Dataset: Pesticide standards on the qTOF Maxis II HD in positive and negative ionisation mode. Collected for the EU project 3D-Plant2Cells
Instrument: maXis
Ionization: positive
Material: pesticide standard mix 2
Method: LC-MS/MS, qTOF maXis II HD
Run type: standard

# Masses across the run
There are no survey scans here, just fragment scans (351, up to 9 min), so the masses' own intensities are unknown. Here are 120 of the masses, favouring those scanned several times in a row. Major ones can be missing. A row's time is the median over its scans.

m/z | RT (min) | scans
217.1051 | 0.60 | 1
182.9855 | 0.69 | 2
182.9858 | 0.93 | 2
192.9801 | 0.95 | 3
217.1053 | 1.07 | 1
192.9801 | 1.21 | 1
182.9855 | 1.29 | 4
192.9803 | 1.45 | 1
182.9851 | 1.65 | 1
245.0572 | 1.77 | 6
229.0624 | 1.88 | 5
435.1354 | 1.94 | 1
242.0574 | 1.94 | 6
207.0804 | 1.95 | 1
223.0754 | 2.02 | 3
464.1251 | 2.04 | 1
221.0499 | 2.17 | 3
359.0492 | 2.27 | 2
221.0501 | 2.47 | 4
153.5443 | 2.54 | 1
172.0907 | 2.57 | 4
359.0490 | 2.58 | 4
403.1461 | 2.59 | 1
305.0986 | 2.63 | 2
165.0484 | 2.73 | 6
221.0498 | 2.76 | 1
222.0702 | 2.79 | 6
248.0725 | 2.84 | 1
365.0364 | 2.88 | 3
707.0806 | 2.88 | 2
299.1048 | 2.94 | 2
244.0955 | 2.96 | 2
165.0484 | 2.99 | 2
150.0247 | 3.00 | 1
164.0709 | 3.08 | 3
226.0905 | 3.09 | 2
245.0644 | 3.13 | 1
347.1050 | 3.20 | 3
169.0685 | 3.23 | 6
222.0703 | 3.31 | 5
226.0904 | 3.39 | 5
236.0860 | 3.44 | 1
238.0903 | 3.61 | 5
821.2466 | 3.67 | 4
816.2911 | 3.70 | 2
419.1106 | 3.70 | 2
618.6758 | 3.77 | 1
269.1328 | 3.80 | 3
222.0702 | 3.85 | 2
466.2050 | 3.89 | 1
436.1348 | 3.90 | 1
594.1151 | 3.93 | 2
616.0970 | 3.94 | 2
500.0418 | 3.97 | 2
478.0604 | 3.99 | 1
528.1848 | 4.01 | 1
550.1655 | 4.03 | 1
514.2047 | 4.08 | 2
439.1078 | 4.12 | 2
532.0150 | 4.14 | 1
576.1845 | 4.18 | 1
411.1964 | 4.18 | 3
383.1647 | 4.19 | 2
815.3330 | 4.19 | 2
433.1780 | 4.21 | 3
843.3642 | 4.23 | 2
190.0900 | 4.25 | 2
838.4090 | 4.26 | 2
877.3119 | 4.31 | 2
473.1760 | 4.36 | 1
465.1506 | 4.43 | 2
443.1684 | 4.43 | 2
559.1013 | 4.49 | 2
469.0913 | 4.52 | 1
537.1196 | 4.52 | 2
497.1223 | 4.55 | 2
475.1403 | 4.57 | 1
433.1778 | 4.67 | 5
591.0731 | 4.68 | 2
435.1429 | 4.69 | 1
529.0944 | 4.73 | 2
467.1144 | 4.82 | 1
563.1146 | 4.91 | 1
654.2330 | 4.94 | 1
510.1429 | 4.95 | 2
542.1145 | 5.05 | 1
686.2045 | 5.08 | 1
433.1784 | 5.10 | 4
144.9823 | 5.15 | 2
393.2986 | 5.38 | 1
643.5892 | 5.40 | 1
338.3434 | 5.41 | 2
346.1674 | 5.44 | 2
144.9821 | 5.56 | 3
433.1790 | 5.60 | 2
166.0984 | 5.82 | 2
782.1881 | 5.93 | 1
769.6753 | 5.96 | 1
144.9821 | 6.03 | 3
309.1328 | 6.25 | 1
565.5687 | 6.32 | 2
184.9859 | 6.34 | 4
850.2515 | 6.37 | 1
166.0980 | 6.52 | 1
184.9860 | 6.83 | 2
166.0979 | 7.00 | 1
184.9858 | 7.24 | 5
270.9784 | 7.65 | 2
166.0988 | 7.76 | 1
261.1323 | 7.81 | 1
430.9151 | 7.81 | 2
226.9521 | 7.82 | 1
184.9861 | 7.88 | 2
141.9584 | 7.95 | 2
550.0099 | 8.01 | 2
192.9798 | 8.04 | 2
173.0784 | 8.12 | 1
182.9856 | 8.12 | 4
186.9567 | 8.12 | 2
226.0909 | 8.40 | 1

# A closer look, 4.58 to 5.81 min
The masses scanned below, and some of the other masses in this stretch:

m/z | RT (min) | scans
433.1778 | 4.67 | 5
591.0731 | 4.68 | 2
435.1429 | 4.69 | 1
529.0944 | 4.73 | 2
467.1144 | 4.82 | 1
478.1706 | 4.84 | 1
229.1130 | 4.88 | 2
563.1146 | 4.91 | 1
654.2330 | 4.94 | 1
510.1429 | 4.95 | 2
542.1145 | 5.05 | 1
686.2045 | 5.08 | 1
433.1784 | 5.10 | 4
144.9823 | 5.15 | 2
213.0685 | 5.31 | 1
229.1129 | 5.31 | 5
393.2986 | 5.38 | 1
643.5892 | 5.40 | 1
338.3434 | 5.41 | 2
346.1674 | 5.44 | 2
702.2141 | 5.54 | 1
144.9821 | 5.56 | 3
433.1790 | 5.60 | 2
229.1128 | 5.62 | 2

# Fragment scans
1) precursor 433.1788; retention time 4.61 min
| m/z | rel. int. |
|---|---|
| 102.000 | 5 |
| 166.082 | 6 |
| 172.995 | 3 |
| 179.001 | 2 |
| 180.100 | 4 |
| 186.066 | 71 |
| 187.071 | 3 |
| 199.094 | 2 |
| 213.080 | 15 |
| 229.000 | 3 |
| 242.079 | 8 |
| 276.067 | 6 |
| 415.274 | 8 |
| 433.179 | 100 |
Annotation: Likely benfuracarb, CCOC(=O)CCN(SN(C)C(=O)Oc1cccc2c1OC(C)(C)C2)C(C)C (C20H30N2O5S, [M+Na]+).
Fragment ions: 102.000 = C3H4NOS+ | 180.100 = C8H15NNaO2+ | 186.066 = C10H11NaO2+• | 213.080 = C7H17O5S+ | 242.079 = C12H13NNaO3+ | 276.067 = C12H15NNaO3S+ | 433.179 = precursor
Candidates for C20H30N2O5S [M+Na]+, with the chance of each: benfuracarb, CCOC(=O)CCN(SN(C)C(=O)Oc1cccc2c1OC(C)(C)C2)C(C)C, p=0.81 | CCOC(=O)CCN(SN(C)C(=O)Oc1cccc2c1OC(C)C2C)C(C)C, p=0.04 | not listed, p=0.15

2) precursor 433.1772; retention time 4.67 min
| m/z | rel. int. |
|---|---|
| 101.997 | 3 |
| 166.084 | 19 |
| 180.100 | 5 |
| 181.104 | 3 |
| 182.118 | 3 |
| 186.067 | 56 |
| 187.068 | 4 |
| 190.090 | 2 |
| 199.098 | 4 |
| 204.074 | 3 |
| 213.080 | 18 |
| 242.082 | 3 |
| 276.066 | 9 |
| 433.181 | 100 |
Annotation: [M+Na]+, C20H30N2O5S, CCOC(=O)CCN(SN(C)C(=O)Oc1cccc2c1OC(C)(C)C2)C(C)C, benfuracarb [level 2].
Fragment ions: 166.084 = C7H13NNaO2+ | 180.100 = C8H15NNaO2+ | 182.118 = C10H16NO2+ | 186.067 = C10H11NaO2+• | 199.098 = C10H15O4+ | 213.080 = C7H17O5S+ | 242.082 = C9H17NNaO3S+ | 433.181 = precursor

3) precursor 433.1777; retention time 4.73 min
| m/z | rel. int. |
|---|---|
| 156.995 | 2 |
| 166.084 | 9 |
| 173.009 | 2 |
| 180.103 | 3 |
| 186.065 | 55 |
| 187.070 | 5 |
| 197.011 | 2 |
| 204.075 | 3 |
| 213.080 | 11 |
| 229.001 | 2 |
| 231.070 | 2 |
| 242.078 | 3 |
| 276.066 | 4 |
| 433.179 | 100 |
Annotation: Neutral formula C20H30N2O5S ([M+Na]+); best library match benfuracarb, SMILES CCOC(=O)CCN(SN(C)C(=O)Oc1cccc2c1OC(C)(C)C2)C(C)C.
Fragment ions: 166.084 = C7H13NNaO2+ | 180.103 = C10H14NO2+ | 186.065 = C10H11NaO2+• | 213.080 = C7H17O5S+ | 231.070 = C10H15O4S+ | 276.066 = C12H15NNaO3S+ | 433.179 = precursor

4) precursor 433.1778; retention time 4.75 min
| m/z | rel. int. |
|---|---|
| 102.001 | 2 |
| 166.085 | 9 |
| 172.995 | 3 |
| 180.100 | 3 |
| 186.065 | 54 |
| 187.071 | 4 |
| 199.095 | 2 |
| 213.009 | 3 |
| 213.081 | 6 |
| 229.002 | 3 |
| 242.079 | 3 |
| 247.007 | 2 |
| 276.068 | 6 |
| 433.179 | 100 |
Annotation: Likely benfuracarb, CCOC(=O)CCN(SN(C)C(=O)Oc1cccc2c1OC(C)(C)C2)C(C)C (C20H30N2O5S, [M+Na]+).
Fragment ions: 102.001 = C3H4NOS+ | 166.085 = C7H13NNaO2+ | 180.100 = C8H15NNaO2+ | 186.065 = C10H11NaO2+• | 213.081 = C10H15NO2S+• | 242.079 = C12H13NNaO3+ | 276.068 = C12H15NNaO3S+ | 433.179 = precursor
Candidates for C20H30N2O5S [M+Na]+, with the chance of each: benfuracarb, CCOC(=O)CCN(SN(C)C(=O)Oc1cccc2c1OC(C)(C)C2)C(C)C, p=0.81 | CCOC(=O)CCN(SN(C)C(=O)Oc1cccc2c1OC(C)C2C)C(C)C, p=0.04 | not listed, p=0.15

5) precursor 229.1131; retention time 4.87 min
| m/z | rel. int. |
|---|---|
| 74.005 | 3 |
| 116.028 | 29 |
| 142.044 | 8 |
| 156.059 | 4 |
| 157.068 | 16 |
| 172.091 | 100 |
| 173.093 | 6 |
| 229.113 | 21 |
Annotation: [M+H]+, C9H16N4OS, CNC(=O)N(C)c1nnc(C(C)(C)C)s1, Tebuthiuron [level 2].
Fragment ions: 116.028 = C3H6N3S+ | 142.044 = C5H8N3S+ loss of C4H9NO | 156.059 = C6H10N3S+ loss of C3H7NO | 172.091 = C7H14N3S+ loss of C2H3NO | 229.113 = precursor

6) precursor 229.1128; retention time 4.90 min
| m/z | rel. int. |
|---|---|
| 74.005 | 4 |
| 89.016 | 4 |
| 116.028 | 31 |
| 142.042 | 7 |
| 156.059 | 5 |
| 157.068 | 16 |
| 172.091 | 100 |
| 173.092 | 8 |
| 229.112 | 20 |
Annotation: [M+H]+, C9H16N4OS, CNC(=O)N(C)c1nnc(C(C)(C)C)s1, Tebuthiuron [level 2].
Fragment ions: 116.028 = C3H6N3S+ | 156.059 = C6H10N3S+ loss of C3H7NO | 172.091 = C7H14N3S+ loss of C2H3NO | 229.112 = precursor

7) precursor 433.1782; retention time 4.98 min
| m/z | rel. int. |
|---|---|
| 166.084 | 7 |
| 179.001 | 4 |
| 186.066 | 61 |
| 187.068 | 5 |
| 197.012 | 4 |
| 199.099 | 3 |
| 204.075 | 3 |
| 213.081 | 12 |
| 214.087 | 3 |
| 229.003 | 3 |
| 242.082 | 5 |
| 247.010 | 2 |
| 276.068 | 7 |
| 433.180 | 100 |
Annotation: Likely benfuracarb, CCOC(=O)CCN(SN(C)C(=O)Oc1cccc2c1OC(C)(C)C2)C(C)C (C20H30N2O5S, [M+Na]+).
Fragment ions: 166.084 = C7H13NNaO2+ | 179.001 = C5H7O5S+ | 186.066 = C10H11NaO2+• | 242.082 = C9H17NNaO3S+ | 276.068 = C12H15NNaO3S+ | 433.180 = precursor
Candidates for C20H30N2O5S [M+Na]+, with the chance of each: benfuracarb, CCOC(=O)CCN(SN(C)C(=O)Oc1cccc2c1OC(C)(C)C2)C(C)C, p=0.80 | CCOC(=O)CCN(SN(C)C(=O)Oc1cccc2c1OC(C)C2C)C(C)C, p=0.04 | not listed, p=0.16

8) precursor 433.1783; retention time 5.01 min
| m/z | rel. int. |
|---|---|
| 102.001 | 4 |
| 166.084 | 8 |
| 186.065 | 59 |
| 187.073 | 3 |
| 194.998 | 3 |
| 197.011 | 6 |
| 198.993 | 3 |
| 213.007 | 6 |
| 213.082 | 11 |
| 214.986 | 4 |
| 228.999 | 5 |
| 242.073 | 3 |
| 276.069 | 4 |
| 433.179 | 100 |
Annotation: [M+Na]+ of C20H30N2O5S: benfuracarb, CCOC(=O)CCN(SN(C)C(=O)Oc1cccc2c1OC(C)(C)C2)C(C)C, or an isomer much like it.
Fragment ions: 102.001 = C3H4NOS+ | 166.084 = C7H13NNaO2+ | 213.082 = C10H15NO2S+• | 276.069 = C14H14NO3S+ | 433.179 = precursor
Candidates for C20H30N2O5S [M+Na]+, with the chance of each: benfuracarb, CCOC(=O)CCN(SN(C)C(=O)Oc1cccc2c1OC(C)(C)C2)C(C)C, p=0.33 | CCOC(=O)CCN(SN(C)C(=O)Oc1cccc2c1OC(C)C2C)C(C)C, p=0.03 | not listed, p=0.64

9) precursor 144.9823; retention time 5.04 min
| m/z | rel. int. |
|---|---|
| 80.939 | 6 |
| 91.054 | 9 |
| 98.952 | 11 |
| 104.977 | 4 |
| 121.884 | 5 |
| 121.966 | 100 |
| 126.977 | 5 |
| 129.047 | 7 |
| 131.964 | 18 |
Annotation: Likely inorganic or metal-containing ion. A better scan would help confirm this.

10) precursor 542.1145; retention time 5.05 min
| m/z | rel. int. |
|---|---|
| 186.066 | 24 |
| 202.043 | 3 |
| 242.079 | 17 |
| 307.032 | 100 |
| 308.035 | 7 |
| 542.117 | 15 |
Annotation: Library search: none. No confident formula.

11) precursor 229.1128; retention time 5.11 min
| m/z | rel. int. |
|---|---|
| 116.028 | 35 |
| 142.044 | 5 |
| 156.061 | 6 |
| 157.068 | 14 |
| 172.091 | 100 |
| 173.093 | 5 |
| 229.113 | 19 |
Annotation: [M+H]+ of Tebuthiuron (C9H16N4OS); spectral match. CNC(=O)N(C)c1nnc(C(C)(C)C)s1.
Fragment ions: 116.028 = C3H6N3S+ | 142.044 = C5H8N3S+ loss of C4H9NO | 172.091 = C7H14N3S+ loss of C2H3NO | 229.113 = precursor

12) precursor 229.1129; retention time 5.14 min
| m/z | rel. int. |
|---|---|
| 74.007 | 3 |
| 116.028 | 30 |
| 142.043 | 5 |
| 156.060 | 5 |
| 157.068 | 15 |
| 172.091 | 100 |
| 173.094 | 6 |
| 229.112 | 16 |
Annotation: Tebuthiuron, C9H16N4OS, [M+H]+, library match (level 2). SMILES CNC(=O)N(C)c1nnc(C(C)(C)C)s1.
Fragment ions: 116.028 = C3H6N3S+ | 142.043 = C5H8N3S+ loss of C4H9NO | 156.060 = C6H10N3S+ loss of C3H7NO | 172.091 = C7H14N3S+ loss of C2H3NO | 229.112 = precursor

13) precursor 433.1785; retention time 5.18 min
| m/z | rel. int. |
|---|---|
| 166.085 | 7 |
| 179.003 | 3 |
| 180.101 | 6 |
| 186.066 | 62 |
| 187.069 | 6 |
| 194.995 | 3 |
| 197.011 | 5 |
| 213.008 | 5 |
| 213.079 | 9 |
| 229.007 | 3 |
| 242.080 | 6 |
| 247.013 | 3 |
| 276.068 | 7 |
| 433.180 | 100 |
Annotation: [M+Na]+ of C20H30N2O5S. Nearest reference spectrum benfuracarb, CCOC(=O)CCN(SN(C)C(=O)Oc1cccc2c1OC(C)(C)C2)C(C)C; the fit is partial, so an isomer is as likely.
Fragment ions: 166.085 = C7H13NNaO2+ | 180.101 = C8H15NNaO2+ | 186.066 = C10H11NaO2+• | 242.080 = C12H13NNaO3+ | 276.068 = C12H15NNaO3S+ | 433.180 = precursor

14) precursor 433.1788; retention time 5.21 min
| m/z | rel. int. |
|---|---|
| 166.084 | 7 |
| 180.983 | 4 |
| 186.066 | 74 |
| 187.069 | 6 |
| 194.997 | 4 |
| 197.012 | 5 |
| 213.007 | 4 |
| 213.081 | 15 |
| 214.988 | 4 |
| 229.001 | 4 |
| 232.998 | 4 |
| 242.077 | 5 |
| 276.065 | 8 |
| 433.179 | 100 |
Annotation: Tentative: benfuracarb (C20H30N2O5S, [M+Na]+), CCOC(=O)CCN(SN(C)C(=O)Oc1cccc2c1OC(C)(C)C2)C(C)C, or a close isomer.
Fragment ions: 166.084 = C7H13NNaO2+ | 186.066 = C10H11NaO2+• | 433.179 = precursor

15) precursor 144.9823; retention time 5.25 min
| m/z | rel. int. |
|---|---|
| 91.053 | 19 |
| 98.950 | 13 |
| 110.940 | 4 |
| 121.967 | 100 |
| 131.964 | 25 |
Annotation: Likely inorganic or metal-containing ion. A better scan would help confirm this.

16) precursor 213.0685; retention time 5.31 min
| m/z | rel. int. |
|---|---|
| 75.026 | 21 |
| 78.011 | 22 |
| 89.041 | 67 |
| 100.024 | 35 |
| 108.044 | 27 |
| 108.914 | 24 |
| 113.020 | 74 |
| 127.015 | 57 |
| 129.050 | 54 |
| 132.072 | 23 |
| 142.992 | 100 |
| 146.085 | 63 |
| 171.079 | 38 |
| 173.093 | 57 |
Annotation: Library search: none. No confident formula. Low-mass fragments fit 108.044 C6H6NO+.

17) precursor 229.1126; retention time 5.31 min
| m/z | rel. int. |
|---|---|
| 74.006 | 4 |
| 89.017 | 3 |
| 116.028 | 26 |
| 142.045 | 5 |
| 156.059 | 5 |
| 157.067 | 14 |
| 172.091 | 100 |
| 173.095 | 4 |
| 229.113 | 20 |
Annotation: [M+H]+, C9H16N4OS, CNC(=O)N(C)c1nnc(C(C)(C)C)s1, Tebuthiuron [level 2].
Fragment ions: 74.006 = C2H4NS+ | 89.017 = C2H5N2S+ | 116.028 = C3H6N3S+ | 156.059 = C6H10N3S+ loss of C3H7NO | 172.091 = C7H14N3S+ loss of C2H3NO | 229.113 = precursor

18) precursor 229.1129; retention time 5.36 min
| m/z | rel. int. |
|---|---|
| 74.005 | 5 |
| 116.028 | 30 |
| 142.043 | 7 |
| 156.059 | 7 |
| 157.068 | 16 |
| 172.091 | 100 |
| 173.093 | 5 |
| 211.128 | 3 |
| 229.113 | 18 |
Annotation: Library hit: Tebuthiuron; C9H16N4OS; [M+H]+; n1nc(N(C)C(=O)NC)sc1C(C)(C)C.
Fragment ions: 74.005 = C2H4NS+ | 116.028 = C3H6N3S+ | 142.043 = C5H8N3S+ loss of C4H9NO | 156.059 = C6H10N3S+ loss of C3H7NO | 172.091 = C7H14N3S+ loss of C2H3NO | 229.113 = precursor

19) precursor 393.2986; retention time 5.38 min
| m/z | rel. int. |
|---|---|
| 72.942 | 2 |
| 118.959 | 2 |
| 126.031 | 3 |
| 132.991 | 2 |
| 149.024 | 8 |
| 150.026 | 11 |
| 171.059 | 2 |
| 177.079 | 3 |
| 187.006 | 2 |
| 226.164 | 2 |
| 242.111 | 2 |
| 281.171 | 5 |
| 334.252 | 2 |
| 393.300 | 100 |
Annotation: Best ion formula, uncertain: C22H42NaO4+.

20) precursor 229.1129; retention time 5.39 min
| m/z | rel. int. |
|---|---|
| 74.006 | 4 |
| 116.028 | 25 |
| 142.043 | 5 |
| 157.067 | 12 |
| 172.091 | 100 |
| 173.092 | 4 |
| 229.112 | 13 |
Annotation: [M+H]+, C9H16N4OS, c1(N(C)C(=O)NC)nnc(C(C)(C)C)s1, Tebuthiuron [level 2].
Fragment ions: 74.006 = C2H4NS+ | 116.028 = C3H6N3S+ | 142.043 = C5H8N3S+ loss of C4H9NO | 172.091 = C7H14N3S+ loss of C2H3NO | 229.112 = precursor

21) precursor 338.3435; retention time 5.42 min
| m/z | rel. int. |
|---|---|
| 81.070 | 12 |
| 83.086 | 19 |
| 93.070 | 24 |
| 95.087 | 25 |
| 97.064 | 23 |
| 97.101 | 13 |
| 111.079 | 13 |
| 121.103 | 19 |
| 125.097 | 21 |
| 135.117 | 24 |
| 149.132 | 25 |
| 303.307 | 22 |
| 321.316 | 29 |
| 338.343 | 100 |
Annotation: Likely formula C22H43NO ([M+H]+, ion C22H44NO+).

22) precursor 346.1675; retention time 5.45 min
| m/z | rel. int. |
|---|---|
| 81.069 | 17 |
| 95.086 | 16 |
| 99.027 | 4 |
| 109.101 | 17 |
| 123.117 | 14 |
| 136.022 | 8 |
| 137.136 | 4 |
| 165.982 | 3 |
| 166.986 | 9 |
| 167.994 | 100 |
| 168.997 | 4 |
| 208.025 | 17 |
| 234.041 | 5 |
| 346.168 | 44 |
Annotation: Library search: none. No confident formula. Low-mass fragments fit 123.117 C9H15+, 95.086 C7H11+.

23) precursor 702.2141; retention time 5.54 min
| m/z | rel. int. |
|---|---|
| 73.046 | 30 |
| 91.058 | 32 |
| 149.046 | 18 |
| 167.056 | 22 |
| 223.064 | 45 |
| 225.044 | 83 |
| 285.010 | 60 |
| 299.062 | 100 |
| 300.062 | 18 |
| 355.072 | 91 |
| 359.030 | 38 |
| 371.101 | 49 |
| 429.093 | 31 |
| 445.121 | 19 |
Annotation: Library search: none. No confident formula. Low-mass fragments fit 167.056 C6H7N4O2+, 149.046 C6H5N4O+.

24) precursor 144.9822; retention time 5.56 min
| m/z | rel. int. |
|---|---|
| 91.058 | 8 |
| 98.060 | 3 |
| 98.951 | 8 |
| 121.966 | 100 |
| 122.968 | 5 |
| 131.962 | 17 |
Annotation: Likely inorganic or metal-containing ion.

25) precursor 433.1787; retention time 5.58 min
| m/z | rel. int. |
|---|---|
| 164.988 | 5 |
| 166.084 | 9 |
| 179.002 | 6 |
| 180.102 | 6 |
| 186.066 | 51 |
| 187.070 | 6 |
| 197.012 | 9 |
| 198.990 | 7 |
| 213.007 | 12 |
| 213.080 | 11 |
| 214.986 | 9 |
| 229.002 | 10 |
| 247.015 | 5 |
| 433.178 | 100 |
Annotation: [M+Na]+ of C20H30N2O5S: benfuracarb, CCOC(=O)CCN(SN(C)C(=O)Oc1cccc2c1OC(C)(C)C2)C(C)C, or an isomer much like it.
Fragment ions: 166.084 = C7H13NNaO2+ | 179.002 = C6H6NNaO2S+• | 180.102 = C10H14NO2+ | 186.066 = C10H11NaO2+• | 213.080 = C7H17O5S+ | 247.015 = C9H8N2NaO3S+ | 433.178 = precursor
Candidates for C20H30N2O5S [M+Na]+, with the chance of each: benfuracarb, CCOC(=O)CCN(SN(C)C(=O)Oc1cccc2c1OC(C)(C)C2)C(C)C, p=0.44 | CCOC(=O)CCN(SN(C)C(=O)Oc1cccc2c1OC(C)C2C)C(C)C, p=0.03 | not listed, p=0.53

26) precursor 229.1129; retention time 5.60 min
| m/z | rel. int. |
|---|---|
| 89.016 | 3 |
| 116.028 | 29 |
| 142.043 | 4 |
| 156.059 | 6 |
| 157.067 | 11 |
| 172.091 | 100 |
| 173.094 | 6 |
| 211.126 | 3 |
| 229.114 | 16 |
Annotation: C9H16N4OS, seen as [M+H]+. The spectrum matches Tebuthiuron, CNC(=O)N(C)c1nnc(C(C)(C)C)s1 (MSI level 2).
Fragment ions: 116.028 = C3H6N3S+ | 142.043 = C5H8N3S+ loss of C4H9NO | 156.059 = C6H10N3S+ loss of C3H7NO | 172.091 = C7H14N3S+ loss of C2H3NO | 229.114 = precursor

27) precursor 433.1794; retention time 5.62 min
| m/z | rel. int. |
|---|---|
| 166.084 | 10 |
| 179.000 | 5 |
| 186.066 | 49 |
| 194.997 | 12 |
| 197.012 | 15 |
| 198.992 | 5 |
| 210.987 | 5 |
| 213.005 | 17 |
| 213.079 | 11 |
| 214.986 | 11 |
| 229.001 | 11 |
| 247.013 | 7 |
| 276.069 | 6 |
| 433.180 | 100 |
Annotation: [M+Na]+ of C20H30N2O5S: benfuracarb, CCOC(=O)CCN(SN(C)C(=O)Oc1cccc2c1OC(C)(C)C2)C(C)C, or an isomer much like it.
Fragment ions: 166.084 = C7H13NNaO2+ | 179.000 = C3H8NaO5S+ | 186.066 = C10H11NaO2+• | 194.997 = C6H6NNaO3S+• | 276.069 = C14H14NO3S+ | 433.180 = precursor
Candidates for C20H30N2O5S [M+Na]+, with the chance of each: benfuracarb, CCOC(=O)CCN(SN(C)C(=O)Oc1cccc2c1OC(C)(C)C2)C(C)C, p=0.44 | CCOC(=O)CCN(SN(C)C(=O)Oc1cccc2c1OC(C)C2C)C(C)C, p=0.03 | not listed, p=0.53

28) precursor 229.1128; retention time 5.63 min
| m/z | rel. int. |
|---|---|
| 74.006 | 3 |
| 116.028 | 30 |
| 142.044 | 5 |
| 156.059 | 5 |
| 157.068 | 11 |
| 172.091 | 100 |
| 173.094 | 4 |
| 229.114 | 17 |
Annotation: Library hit: Tebuthiuron; C9H16N4OS; [M+H]+; s1c(N(C)C(=O)NC)nnc1C(C)(C)C.
Fragment ions: 74.006 = C2H4NS+ | 116.028 = C3H6N3S+ | 142.044 = C5H8N3S+ loss of C4H9NO | 156.059 = C6H10N3S+ loss of C3H7NO | 172.091 = C7H14N3S+ loss of C2H3NO | 229.114 = precursor

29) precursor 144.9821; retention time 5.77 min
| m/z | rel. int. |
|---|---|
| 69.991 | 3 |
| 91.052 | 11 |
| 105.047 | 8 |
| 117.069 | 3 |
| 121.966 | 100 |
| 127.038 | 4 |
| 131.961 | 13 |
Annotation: Best ion formula, uncertain: C2H7ClO3P+. A better scan would help confirm this. Some main peaks are unassigned, so the spectrum may be mixed.

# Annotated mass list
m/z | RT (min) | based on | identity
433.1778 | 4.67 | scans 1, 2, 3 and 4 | likely benfuracarb, C20H30N2O5S [M+Na]+
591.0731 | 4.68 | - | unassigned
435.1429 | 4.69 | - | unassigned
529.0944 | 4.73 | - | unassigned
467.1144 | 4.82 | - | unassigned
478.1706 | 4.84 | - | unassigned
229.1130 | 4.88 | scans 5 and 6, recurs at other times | putatively Tebuthiuron, C9H16N4OS [M+H]+ (perhaps background, or a peak's tail)
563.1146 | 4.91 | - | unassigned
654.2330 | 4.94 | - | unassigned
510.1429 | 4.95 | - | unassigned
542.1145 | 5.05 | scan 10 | unassigned
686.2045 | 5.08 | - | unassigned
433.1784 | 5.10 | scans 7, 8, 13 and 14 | likely benfuracarb, C20H30N2O5S [M+Na]+
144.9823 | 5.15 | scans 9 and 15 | probably an inorganic or metal-containing ion
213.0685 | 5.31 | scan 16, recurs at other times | unassigned (perhaps background, or a peak's tail)
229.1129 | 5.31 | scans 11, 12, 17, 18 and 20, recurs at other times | putatively Tebuthiuron, C9H16N4OS [M+H]+ (perhaps background, or a peak's tail)
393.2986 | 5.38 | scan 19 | tentatively C22H42NaO4+
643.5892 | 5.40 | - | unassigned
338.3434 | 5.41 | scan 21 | probably C22H43NO [M+H]+
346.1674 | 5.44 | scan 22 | unassigned
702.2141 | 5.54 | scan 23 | unassigned
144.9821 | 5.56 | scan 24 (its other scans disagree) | probably an inorganic or metal-containing ion
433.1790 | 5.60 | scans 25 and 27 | benfuracarb or an isomer, C20H30N2O5S [M+Na]+
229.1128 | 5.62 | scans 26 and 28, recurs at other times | putatively Tebuthiuron, C9H16N4OS [M+H]+ (perhaps background, or a peak's tail)